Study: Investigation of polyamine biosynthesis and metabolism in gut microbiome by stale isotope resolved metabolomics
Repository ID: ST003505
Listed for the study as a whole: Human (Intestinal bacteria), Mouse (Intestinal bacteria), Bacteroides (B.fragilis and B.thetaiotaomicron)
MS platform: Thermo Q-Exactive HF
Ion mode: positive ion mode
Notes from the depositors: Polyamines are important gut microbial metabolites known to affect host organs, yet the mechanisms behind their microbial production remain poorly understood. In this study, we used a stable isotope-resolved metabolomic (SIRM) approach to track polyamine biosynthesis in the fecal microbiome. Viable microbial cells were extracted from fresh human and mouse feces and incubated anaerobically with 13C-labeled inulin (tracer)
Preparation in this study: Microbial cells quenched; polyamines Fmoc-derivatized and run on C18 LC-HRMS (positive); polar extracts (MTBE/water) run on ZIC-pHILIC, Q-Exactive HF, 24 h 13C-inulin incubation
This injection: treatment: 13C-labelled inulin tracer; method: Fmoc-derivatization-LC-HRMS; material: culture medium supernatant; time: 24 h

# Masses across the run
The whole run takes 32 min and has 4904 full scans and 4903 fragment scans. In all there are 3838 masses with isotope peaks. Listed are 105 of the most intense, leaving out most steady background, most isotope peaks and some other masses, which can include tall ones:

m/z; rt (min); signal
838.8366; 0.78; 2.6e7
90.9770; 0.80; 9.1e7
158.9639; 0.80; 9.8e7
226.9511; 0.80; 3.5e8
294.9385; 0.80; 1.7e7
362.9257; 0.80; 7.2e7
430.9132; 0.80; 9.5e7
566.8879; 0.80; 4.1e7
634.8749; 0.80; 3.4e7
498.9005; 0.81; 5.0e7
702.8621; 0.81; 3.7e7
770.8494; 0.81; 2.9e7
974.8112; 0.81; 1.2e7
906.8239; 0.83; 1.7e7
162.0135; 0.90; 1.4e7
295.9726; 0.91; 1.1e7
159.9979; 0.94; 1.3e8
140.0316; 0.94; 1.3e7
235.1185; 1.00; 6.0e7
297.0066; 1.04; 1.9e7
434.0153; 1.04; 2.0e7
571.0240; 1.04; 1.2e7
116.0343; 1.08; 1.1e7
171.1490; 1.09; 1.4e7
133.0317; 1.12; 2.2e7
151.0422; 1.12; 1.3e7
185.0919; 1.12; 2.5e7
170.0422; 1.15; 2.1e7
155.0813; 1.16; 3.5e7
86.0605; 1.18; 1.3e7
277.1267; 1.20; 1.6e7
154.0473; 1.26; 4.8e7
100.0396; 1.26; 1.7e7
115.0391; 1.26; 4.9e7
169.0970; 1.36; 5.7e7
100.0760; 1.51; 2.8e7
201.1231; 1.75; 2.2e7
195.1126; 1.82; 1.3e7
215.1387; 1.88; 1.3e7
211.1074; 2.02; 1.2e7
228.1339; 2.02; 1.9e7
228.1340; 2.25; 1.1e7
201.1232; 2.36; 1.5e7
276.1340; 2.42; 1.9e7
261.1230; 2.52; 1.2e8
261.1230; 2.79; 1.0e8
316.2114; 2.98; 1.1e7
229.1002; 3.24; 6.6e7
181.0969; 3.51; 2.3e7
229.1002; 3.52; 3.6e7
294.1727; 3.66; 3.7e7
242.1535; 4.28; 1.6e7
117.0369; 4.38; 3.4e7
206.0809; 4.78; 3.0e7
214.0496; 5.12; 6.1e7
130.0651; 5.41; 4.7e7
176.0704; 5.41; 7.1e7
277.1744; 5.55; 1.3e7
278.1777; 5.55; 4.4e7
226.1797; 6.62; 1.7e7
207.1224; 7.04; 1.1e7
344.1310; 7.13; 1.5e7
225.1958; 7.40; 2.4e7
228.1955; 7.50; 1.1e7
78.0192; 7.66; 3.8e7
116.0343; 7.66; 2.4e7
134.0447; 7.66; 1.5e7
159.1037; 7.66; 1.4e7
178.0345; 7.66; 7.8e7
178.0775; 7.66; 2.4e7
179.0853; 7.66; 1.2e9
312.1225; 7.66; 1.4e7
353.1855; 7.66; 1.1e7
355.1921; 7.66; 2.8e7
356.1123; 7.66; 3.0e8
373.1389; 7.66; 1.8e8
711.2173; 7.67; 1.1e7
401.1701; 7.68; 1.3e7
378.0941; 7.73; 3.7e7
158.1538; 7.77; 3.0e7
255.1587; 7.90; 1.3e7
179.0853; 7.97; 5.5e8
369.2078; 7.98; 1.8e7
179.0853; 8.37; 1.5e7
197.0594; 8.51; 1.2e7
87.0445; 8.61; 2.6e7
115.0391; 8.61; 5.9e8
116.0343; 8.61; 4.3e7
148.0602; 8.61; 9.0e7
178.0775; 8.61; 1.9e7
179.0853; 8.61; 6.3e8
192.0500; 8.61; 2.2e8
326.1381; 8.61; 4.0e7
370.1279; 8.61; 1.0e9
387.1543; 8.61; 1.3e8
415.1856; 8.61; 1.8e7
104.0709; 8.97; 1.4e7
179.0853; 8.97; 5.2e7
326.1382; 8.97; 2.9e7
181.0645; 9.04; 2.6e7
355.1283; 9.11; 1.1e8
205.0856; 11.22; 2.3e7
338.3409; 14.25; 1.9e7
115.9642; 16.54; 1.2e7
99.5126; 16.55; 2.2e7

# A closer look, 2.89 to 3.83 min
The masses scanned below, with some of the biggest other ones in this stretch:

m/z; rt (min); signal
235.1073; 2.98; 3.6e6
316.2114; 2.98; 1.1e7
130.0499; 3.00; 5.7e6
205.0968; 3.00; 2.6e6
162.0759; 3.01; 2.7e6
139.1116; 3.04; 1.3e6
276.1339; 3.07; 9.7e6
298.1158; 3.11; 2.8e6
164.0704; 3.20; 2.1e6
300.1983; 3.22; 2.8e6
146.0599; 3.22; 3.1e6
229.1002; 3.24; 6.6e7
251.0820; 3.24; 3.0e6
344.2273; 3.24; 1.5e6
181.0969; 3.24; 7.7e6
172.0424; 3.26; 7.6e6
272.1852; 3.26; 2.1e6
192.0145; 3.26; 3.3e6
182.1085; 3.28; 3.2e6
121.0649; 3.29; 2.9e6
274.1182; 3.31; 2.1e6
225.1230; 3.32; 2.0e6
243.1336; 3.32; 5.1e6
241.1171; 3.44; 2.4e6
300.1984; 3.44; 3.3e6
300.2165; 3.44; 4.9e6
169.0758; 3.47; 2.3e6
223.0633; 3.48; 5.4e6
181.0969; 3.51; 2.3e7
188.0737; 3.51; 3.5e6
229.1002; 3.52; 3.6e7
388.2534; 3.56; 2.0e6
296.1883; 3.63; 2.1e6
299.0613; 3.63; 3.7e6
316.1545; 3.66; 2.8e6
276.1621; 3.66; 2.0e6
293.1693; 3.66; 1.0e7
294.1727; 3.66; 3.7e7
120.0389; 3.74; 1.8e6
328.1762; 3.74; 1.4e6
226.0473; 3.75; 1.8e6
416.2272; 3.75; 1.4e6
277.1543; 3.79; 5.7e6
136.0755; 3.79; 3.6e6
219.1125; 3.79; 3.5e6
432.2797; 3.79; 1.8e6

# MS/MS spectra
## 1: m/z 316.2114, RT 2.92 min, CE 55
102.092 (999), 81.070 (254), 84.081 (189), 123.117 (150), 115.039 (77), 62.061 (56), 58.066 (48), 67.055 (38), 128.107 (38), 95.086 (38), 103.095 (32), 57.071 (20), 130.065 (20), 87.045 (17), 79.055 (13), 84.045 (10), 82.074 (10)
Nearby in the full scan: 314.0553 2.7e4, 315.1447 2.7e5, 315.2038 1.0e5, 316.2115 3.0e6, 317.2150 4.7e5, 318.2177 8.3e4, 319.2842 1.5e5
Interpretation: Ion C16H30NO5+, likely [M+H]+ of C16H29NO5; structure open.
Peak formulas, by exact mass: 123.117 = C9H15+ | 115.039 = C5H7O3+ | 102.092 = C5H12NO+ | 84.081 = C5H10N+ | 81.070 = C6H9+ | 62.061 = C2H8NO+ | 58.066 = C3H8N+

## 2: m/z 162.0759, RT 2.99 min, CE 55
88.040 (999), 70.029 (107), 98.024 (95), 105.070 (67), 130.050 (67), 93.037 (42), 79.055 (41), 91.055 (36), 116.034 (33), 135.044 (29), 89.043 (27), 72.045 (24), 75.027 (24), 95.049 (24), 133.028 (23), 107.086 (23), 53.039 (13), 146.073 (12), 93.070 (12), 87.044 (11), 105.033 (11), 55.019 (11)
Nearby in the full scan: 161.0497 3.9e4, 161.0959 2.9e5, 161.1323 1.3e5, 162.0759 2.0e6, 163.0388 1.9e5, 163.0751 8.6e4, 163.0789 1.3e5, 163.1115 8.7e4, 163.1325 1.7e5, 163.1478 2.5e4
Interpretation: Ion C6H12NO4+, likely [M+H]+ of C6H11NO4; structure open.
Candidates for C6H11NO4 [M+H]+, with the chance of each: methyl 3-(methoxycarbonylamino)propanoate, COC(=O)CCNC(=O)OC: 44% | none of these: 56%
Peak formulas, by exact mass: 130.050 = C5H8NO3+ (CH4O lost) | 98.024 = C4H4NO2+ | 88.040 = C3H6NO2+ (C3H6O2 lost) | 70.029 = C3H4NO+ (C3H8O3 lost)

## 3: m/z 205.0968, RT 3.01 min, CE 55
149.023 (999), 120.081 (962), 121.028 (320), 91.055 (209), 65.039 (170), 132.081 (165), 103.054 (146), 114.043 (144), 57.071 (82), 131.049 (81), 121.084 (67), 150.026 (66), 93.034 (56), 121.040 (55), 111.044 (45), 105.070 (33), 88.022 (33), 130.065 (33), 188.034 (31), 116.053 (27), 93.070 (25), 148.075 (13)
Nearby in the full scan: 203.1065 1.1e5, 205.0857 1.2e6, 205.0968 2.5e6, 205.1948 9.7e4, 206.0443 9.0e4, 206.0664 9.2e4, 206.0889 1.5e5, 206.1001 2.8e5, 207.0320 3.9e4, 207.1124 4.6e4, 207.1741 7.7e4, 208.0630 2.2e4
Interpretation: Ion C11H13N2O2+, likely [M+H]+ of C11H12N2O2; structure open.
Candidates for C11H12N2O2 [M+H]+, with the chance of each: O=C1CNC(=O)C(Cc2ccccc2)N1: 21% | none of these: 79%
Peak formulas, by exact mass: 132.081 = C9H10N+ (C2H3NO2 lost) | 131.049 = C9H7O+ (C2H6N2O lost) | 121.040 = C6H5N2O+ (C5H8O lost) | 121.028 = C7H5O2+ (C4H8N2 lost) | 120.081 = C8H10N+ (C3H3NO2 lost) | 111.044 = C6H7O2+ (C5H6N2 lost) | 103.054 = C8H7+ | 93.034 = C6H5O+ | 91.055 = C7H7+ | 65.039 = C5H5+ | 57.071 = C4H9+

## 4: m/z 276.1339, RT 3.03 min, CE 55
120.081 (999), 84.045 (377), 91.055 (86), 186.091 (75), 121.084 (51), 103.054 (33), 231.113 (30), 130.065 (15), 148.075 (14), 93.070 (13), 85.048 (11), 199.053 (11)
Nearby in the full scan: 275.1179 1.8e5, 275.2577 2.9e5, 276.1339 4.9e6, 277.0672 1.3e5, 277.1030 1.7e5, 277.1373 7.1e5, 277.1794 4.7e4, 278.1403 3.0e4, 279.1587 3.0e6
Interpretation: Ion C14H18N3O3+, likely [M+H]+ of C14H17N3O3; structure open. Class: Carboxylic acids and derivatives.
Candidates for C14H17N3O3 [M+H]+, with the chance of each: Cyclo(S-Phe-S-Gln), NC(=O)CCC1NC(=O)C(Cc2ccccc2)NC1=O: 38% | none of these: 62%
Peak formulas, by exact mass: 186.091 = C12H12NO+ (C2H6N2O2 lost) | 120.081 = C8H10N+ | 91.055 = C7H7+ | 84.045 = C4H6NO+

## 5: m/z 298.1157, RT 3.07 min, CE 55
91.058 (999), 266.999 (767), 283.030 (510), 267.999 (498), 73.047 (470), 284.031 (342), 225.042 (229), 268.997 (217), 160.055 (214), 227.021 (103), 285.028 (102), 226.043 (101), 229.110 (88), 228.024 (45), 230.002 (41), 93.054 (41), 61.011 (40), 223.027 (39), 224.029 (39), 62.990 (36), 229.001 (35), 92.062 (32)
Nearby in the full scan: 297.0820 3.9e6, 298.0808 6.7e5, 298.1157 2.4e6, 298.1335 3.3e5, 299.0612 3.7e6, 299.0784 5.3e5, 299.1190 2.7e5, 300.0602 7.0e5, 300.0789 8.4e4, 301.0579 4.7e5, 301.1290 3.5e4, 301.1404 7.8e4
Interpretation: Ion formula C14H17N3NaO3+; adduct and structure open. This ion alone may not settle the call. Some main peaks are unassigned, so the spectrum may be mixed.

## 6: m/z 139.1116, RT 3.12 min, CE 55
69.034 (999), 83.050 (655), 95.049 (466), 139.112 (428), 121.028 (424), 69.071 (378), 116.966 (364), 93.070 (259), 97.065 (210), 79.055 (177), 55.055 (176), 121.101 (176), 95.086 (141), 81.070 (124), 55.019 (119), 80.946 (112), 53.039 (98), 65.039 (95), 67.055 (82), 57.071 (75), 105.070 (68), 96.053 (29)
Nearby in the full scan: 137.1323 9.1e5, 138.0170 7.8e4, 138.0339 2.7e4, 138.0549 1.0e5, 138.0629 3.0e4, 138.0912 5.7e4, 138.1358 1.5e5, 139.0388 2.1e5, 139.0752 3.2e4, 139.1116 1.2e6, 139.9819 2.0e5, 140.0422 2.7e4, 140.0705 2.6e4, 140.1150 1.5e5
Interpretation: Ion C9H15O+, likely [M+H]+ of C9H14O; structure open.
Candidates for C9H14O [M+H]+, with the chance of each: Isophorone, CC1=CC(=O)CC(C)(C)C1: 25% | nona-1,3-dien-1-one, CCCCCC=CC=C=O: 6% | 3,5-dimethylcyclohept-2-en-1-one, CC1=CC(=O)CCC(C)C1: 5% | 5-ethyl-3-methylcyclohex-2-en-1-one, CCC1CC(=O)C=C(C)C1: 4% | none of these: 60%
Peak formulas, by exact mass: 139.112 = C9H15O+ precursor | 121.101 = C9H13+ (H2O lost) | 105.070 = C8H9+ | 97.065 = C6H9O+ (C3H6 lost) | 95.086 = C7H11+ (C2H4O lost) | 95.049 = C6H7O+ (C3H8 lost) | 93.070 = C7H9+ (C2H6O lost) | 83.050 = C5H7O+ (C4H8 lost) | 81.070 = C6H9+ (C3H6O lost) | 79.055 = C6H7+ (C3H8O lost) | 69.071 = C5H9+ (C4H6O lost) | 69.034 = C4H5O+ (C5H10 lost) | 67.055 = C5H7+ (C4H8O lost) | 65.039 = C5H5+ (C4H10O lost) | 57.071 = C4H9+ (C5H6O lost) | 55.055 = C4H7+ (C5H8O lost) | 55.019 = C3H3O+ (C6H12 lost) | 53.039 = C4H5+ (C5H10O lost)

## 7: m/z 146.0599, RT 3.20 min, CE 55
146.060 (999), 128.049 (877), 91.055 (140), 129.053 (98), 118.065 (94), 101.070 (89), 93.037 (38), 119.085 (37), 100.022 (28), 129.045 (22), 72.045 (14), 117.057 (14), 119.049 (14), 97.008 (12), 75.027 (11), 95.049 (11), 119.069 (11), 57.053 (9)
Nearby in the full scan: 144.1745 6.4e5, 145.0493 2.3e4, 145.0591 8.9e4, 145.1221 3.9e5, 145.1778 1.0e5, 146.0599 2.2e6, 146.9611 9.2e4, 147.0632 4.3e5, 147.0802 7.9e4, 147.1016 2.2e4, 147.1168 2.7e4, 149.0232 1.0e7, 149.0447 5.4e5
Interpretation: Ion formula C9H8NO+; adduct and structure open. Class: Isoquinolines and derivatives.
Peak formulas, by exact mass: 146.060 = C9H8NO+ precursor | 128.049 = C9H6N+ (H2O lost) | 118.065 = C8H8N+ (CO lost) | 91.055 = C7H7+ (C2HNO lost)

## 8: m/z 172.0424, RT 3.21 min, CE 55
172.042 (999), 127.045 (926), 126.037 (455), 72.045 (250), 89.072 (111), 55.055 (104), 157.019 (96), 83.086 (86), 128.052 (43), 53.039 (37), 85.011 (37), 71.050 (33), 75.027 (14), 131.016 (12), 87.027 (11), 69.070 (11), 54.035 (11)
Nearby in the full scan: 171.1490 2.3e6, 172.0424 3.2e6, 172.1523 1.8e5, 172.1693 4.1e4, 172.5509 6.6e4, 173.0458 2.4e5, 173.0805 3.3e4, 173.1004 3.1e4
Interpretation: Ion C7H10NO2S+, likely [M+H]+ of C7H9NO2S; structure open.
Peak formulas, by exact mass: 172.042 = C7H10NO2S+ precursor | 157.019 = C6H7NO2S+• | 128.052 = C6H10NS+ (CO2 lost) | 126.037 = C6H8NS+ (CH2O2 lost) | 72.045 = C3H6NO+ (C4H4OS lost) | 55.055 = C4H7+ | 53.039 = C4H5+

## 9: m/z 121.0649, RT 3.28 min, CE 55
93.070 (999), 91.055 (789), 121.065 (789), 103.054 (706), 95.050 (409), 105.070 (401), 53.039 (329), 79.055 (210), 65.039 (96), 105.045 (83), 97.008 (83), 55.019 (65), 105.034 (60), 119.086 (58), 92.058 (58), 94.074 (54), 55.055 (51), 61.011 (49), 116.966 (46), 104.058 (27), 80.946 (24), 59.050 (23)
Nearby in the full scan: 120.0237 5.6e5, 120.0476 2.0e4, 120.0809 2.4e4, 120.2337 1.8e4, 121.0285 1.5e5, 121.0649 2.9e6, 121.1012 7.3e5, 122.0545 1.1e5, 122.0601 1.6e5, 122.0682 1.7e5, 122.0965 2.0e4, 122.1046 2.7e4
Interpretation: Ion formula C8H9O+; adduct and structure open.
Peak formulas, by exact mass: 121.065 = C8H9O+ precursor | 105.034 = C7H5O+ (CH4 lost) | 103.054 = C8H7+ (H2O lost) | 95.050 = C6H7O+ (C2H2 lost) | 93.070 = C7H9+ (CO lost) | 91.055 = C7H7+ (CH2O lost) | 79.055 = C6H7+ (C2H2O lost) | 65.039 = C5H5+ (C3H4O lost) | 55.055 = C4H7+ (C4H2O lost) | 55.019 = C3H3O+ (C5H6 lost) | 53.039 = C4H5+ (C4H4O lost)

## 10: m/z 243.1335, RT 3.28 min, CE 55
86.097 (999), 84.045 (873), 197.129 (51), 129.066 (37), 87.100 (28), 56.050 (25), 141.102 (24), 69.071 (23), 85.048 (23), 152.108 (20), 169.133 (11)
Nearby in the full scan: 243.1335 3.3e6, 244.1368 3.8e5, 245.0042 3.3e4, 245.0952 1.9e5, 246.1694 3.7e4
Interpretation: Ion formula C11H19N2O4+; adduct and structure open. Class: Carboxylic acids and derivatives.
Peak formulas, by exact mass: 197.129 = C10H17N2O2+ (CH2O2 lost) | 86.097 = C5H12N+ | 84.045 = C4H6NO+

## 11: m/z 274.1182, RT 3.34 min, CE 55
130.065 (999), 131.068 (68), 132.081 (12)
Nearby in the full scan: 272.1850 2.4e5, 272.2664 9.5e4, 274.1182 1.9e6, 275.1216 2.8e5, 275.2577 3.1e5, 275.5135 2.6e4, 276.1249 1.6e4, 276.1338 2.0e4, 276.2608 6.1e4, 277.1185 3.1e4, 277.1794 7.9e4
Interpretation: Ion C14H16N3O3+, likely [M+H]+ of C14H15N3O3; structure open.
Peak formulas, by exact mass: 130.065 = C9H8N+

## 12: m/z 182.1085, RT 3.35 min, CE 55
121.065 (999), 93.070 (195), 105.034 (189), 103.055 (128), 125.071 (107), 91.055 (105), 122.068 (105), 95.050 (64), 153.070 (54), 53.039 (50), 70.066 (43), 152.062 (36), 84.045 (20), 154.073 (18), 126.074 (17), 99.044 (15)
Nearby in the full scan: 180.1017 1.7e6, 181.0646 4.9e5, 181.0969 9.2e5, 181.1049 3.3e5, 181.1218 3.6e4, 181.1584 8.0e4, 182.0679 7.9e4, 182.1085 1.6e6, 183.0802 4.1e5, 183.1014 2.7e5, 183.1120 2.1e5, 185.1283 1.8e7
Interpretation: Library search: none. No confident formula. Low-mass fragments fit 103.055 C8H7+.

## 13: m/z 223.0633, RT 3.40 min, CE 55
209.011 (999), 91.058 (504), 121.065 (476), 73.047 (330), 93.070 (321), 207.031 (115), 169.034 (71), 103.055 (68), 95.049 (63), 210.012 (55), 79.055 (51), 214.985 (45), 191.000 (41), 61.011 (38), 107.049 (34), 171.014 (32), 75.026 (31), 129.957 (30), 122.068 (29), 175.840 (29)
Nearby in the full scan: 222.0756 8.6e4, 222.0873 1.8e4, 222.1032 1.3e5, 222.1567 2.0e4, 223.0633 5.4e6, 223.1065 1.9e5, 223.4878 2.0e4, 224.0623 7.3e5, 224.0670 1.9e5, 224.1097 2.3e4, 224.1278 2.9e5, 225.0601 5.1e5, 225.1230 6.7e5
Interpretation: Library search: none. No confident formula. Low-mass fragments fit 121.065 C8H9O+, 103.055 C8H7+, 95.049 C6H7O+, 93.070 C7H9+.

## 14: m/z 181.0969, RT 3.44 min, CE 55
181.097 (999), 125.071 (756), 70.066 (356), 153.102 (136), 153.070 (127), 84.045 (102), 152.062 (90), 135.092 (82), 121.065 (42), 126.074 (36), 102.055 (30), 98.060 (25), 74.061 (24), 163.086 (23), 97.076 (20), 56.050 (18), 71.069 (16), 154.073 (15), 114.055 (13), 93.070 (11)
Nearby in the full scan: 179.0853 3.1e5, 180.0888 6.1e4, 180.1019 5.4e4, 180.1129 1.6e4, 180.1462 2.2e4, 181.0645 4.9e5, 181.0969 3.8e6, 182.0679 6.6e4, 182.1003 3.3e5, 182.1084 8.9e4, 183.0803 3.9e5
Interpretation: Ion formula C9H13N2O2+; adduct and structure open. Possibly formed in the source.
Peak formulas, by exact mass: 181.097 = C9H13N2O2+ precursor | 153.102 = C8H13N2O+ (CO lost) | 135.092 = C8H11N2+ (CH2O2 lost) | 125.071 = C6H9N2O+ (C3H4O lost) | 121.065 = C8H9O+ (CH4N2O lost) | 84.045 = C4H6NO+ (C5H7NO lost) | 70.066 = C4H8N+

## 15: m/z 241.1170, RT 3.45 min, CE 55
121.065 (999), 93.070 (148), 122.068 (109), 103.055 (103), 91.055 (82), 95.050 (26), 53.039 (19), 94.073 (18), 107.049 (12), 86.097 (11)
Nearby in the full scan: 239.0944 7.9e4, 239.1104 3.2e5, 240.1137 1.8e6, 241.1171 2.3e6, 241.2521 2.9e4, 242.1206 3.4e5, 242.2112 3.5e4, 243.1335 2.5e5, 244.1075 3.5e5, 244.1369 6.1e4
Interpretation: Level 3: C11H16N2O4 | [M+H]+ | C(CC(=O)OC)C1(C(=O)OC)CC2(CC2)N=N1 or isomer.
Peak formulas, by exact mass: 121.065 = C8H9O+ | 107.049 = C7H7O+ | 103.055 = C8H7+ | 95.050 = C6H7O+ | 93.070 = C7H9+ | 91.055 = C7H7+ | 53.039 = C4H5+

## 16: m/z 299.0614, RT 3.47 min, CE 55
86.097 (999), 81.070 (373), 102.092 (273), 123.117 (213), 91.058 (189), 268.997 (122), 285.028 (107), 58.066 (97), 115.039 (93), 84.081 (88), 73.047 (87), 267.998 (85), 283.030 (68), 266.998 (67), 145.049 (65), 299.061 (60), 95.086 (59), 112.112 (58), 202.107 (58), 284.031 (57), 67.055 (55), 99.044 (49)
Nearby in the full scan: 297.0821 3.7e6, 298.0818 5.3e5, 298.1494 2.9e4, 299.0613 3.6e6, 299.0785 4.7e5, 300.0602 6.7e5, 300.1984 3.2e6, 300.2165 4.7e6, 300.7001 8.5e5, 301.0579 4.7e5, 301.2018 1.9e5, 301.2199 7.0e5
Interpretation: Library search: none. No confident formula. Low-mass fragments fit 95.086 C7H11+, 86.097 C5H12N+, 84.081 C5H10N+.

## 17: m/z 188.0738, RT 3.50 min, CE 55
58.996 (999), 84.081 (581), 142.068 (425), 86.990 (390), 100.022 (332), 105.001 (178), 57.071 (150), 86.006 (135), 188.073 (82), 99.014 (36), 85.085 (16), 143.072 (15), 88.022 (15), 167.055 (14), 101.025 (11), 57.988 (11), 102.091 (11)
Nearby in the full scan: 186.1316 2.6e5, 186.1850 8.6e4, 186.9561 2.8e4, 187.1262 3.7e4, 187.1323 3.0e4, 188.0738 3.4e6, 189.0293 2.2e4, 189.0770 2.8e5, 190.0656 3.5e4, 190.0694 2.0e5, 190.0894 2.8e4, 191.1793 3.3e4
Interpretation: Ion C8H14NO2S+, likely [M+H]+ of C8H13NO2S; structure open.
Candidates for C8H13NO2S [M+H]+, with the chance of each: 2-butan-2-yl-4,5-dihydro-1,3-thiazole-4-carboxylic acid, CCC(C)C1=NC(C(=O)O)CS1: 34% | CCCCC1=NC(C(=O)O)CS1 (in silico): 11% | none of these: 55%
Peak formulas, by exact mass: 188.073 = C8H14NO2S+ precursor | 142.068 = C7H12NS+ (CH2O2 lost) | 105.001 = C3H5O2S+ (C5H9N lost) | 100.022 = C4H6NS+ (C4H8O2 lost) | 86.990 = C3H3OS+ | 86.006 = C3H4NS+ | 84.081 = C5H10N+ | 58.996 = C2H3S+ | 57.071 = C4H9+

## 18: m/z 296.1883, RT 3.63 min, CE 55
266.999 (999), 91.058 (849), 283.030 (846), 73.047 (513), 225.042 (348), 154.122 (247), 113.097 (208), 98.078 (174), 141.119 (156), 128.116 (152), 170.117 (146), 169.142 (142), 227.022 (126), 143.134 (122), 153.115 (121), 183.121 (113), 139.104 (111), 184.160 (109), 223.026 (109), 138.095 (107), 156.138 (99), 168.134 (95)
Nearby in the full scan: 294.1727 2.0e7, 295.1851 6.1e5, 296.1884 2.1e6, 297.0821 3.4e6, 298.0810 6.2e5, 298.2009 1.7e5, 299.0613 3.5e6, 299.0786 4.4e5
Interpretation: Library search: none. No confident formula.

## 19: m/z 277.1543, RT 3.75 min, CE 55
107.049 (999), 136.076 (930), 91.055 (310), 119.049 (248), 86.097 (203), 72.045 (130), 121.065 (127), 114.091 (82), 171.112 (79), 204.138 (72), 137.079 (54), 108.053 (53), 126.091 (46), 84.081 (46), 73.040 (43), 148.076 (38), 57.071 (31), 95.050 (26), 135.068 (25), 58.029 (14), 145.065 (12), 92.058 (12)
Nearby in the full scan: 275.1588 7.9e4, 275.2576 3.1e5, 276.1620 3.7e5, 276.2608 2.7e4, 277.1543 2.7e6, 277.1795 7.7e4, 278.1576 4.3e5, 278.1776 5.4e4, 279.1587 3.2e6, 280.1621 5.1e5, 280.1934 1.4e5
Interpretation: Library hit: Cyclo(Tyr-Leu); C15H20N2O3; [M+H]+; CC(C)CC1NC(=O)C(Cc2ccc(O)cc2)NC1=O. Stereochemistry is not determined.
Peak formulas, by exact mass: 204.138 = C13H18NO+ (C2H3NO2 lost) | 171.112 = C8H15N2O2+ | 148.076 = C9H10NO+ | 136.076 = C8H10NO+ | 126.091 = C7H12NO+ | 121.065 = C8H9O+ | 119.049 = C8H7O+ | 114.091 = C6H12NO+ | 107.049 = C7H7O+ | 95.050 = C6H7O+ | 91.055 = C7H7+ | 86.097 = C5H12N+ | 84.081 = C5H10N+ | 73.040 = C2H5N2O+ | 72.045 = C3H6NO+ | 58.029 = C2H4NO+

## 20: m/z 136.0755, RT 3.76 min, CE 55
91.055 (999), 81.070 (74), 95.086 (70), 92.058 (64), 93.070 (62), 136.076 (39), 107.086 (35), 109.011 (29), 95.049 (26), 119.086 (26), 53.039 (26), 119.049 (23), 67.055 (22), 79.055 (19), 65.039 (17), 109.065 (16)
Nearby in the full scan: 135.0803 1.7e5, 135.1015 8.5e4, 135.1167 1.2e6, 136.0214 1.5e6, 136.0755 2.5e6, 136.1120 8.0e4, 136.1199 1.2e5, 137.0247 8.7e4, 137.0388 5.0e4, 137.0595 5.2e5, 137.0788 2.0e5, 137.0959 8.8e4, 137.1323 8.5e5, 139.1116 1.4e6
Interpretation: Appears at about the same time as scan 19, which has this ion among its fragments, so it may be a piece formed before the scan. From this scan alone: Ion formula C8H10NO+; adduct and structure open.
Peak formulas, by exact mass: 136.076 = C8H10NO+ precursor | 93.070 = C7H9+ (HNCO lost) | 91.055 = C7H7+ (CH3NO lost) | 81.070 = C6H9+ (C2HNO lost)

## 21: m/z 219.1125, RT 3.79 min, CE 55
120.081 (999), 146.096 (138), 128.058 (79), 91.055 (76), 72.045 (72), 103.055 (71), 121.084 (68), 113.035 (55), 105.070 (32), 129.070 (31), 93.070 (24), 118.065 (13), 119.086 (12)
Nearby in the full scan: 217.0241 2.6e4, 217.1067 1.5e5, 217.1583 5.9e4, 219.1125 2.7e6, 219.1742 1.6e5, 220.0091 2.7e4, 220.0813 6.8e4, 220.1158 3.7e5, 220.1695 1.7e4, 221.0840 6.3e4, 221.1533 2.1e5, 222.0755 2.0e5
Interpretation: Ion C12H15N2O2+, likely [M+H]+ of C12H14N2O2; structure open. Class: Carboxylic acids and derivatives.
Candidates for C12H14N2O2 [M+H]+, with the chance of each: Cyclo(L-Phe-Ala), CC1NC(=O)C(Cc2ccccc2)NC1=O: 45% | none of these: 55%
Peak formulas, by exact mass: 146.096 = C10H12N+ (C2H3NO2 lost) | 120.081 = C8H10N+ (C4H5NO2 lost) | 113.035 = C4H5N2O2+ | 103.055 = C8H7+ | 91.055 = C7H7+ | 72.045 = C3H6NO+

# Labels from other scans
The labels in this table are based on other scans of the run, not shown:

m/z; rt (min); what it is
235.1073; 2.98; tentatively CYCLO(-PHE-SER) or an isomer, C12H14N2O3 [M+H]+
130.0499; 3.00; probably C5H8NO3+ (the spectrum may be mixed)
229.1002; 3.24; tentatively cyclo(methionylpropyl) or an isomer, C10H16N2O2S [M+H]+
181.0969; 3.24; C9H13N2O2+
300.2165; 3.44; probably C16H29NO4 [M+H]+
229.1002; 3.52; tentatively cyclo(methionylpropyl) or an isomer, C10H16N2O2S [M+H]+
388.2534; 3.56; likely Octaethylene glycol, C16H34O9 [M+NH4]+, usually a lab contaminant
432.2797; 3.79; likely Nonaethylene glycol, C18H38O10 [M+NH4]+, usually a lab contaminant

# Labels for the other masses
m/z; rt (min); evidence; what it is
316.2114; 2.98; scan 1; probably C16H29NO5 [M+H]+
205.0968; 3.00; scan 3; probably C11H12N2O2 [M+H]+
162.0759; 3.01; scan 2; probably C6H11NO4 [M+H]+
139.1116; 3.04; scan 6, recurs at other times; probably C9H14O [M+H]+ (perhaps background, or a peak's tail)
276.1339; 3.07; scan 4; probably C14H17N3O3 [M+H]+
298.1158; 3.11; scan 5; probably C14H17N3NaO3+ (the spectrum may be mixed)
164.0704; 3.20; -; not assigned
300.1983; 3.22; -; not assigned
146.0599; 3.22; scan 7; C9H8NO+
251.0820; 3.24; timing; probably [M+Na]+ of the molecule that gives 229.1002 (tentatively cyclo(methionylpropyl) or an isomer)
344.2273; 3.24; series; likely a PEG-type polymer or detergent, in a series with steps of C2H4O
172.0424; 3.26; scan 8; probably C7H9NO2S [M+H]+
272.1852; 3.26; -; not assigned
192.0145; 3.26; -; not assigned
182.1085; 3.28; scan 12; not assigned
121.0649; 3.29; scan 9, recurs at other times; C8H9O+ (perhaps background, or a peak's tail)
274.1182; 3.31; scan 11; probably C14H15N3O3 [M+H]+
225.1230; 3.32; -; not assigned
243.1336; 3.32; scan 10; C11H19N2O4+
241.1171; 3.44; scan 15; tentatively COC(=O)CCC1(C(=O)OC)CC2(CC2)N=N1 or an isomer, C11H16N2O4 [M+H]+
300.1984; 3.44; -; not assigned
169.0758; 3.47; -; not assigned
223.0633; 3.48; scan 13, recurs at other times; not assigned (perhaps background, or a peak's tail)
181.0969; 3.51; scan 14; C9H13N2O2+
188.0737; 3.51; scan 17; probably C8H13NO2S [M+H]+
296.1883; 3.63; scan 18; not assigned
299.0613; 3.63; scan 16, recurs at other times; not assigned (perhaps background, or a peak's tail)
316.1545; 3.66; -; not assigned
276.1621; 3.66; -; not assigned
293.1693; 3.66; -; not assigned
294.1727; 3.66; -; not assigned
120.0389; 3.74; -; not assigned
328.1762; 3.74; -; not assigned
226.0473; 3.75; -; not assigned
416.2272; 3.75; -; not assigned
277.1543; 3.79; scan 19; putatively Cyclo(Tyr-Leu) or an isomer, C15H20N2O3 [M+H]+
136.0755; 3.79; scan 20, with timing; C8H10NO+, probably an in-source fragment of the molecule that gives 277.1543 (putatively Cyclo(Tyr-Leu) or an isomer)
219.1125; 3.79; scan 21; probably C12H14N2O2 [M+H]+

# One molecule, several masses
- At 3.24 min, 2 masses probably come from one molecule, tentatively cyclo(methionylpropyl) or an isomer (C10H16N2O2S): 229.1002 [M+H]+ and 251.0820 [M+Na]+.
- At 3.79 min, 2 masses probably come from one molecule, putatively Cyclo(Tyr-Leu) or an isomer (C15H20N2O3): 277.1543 [M+H]+ and 136.0755 fragment.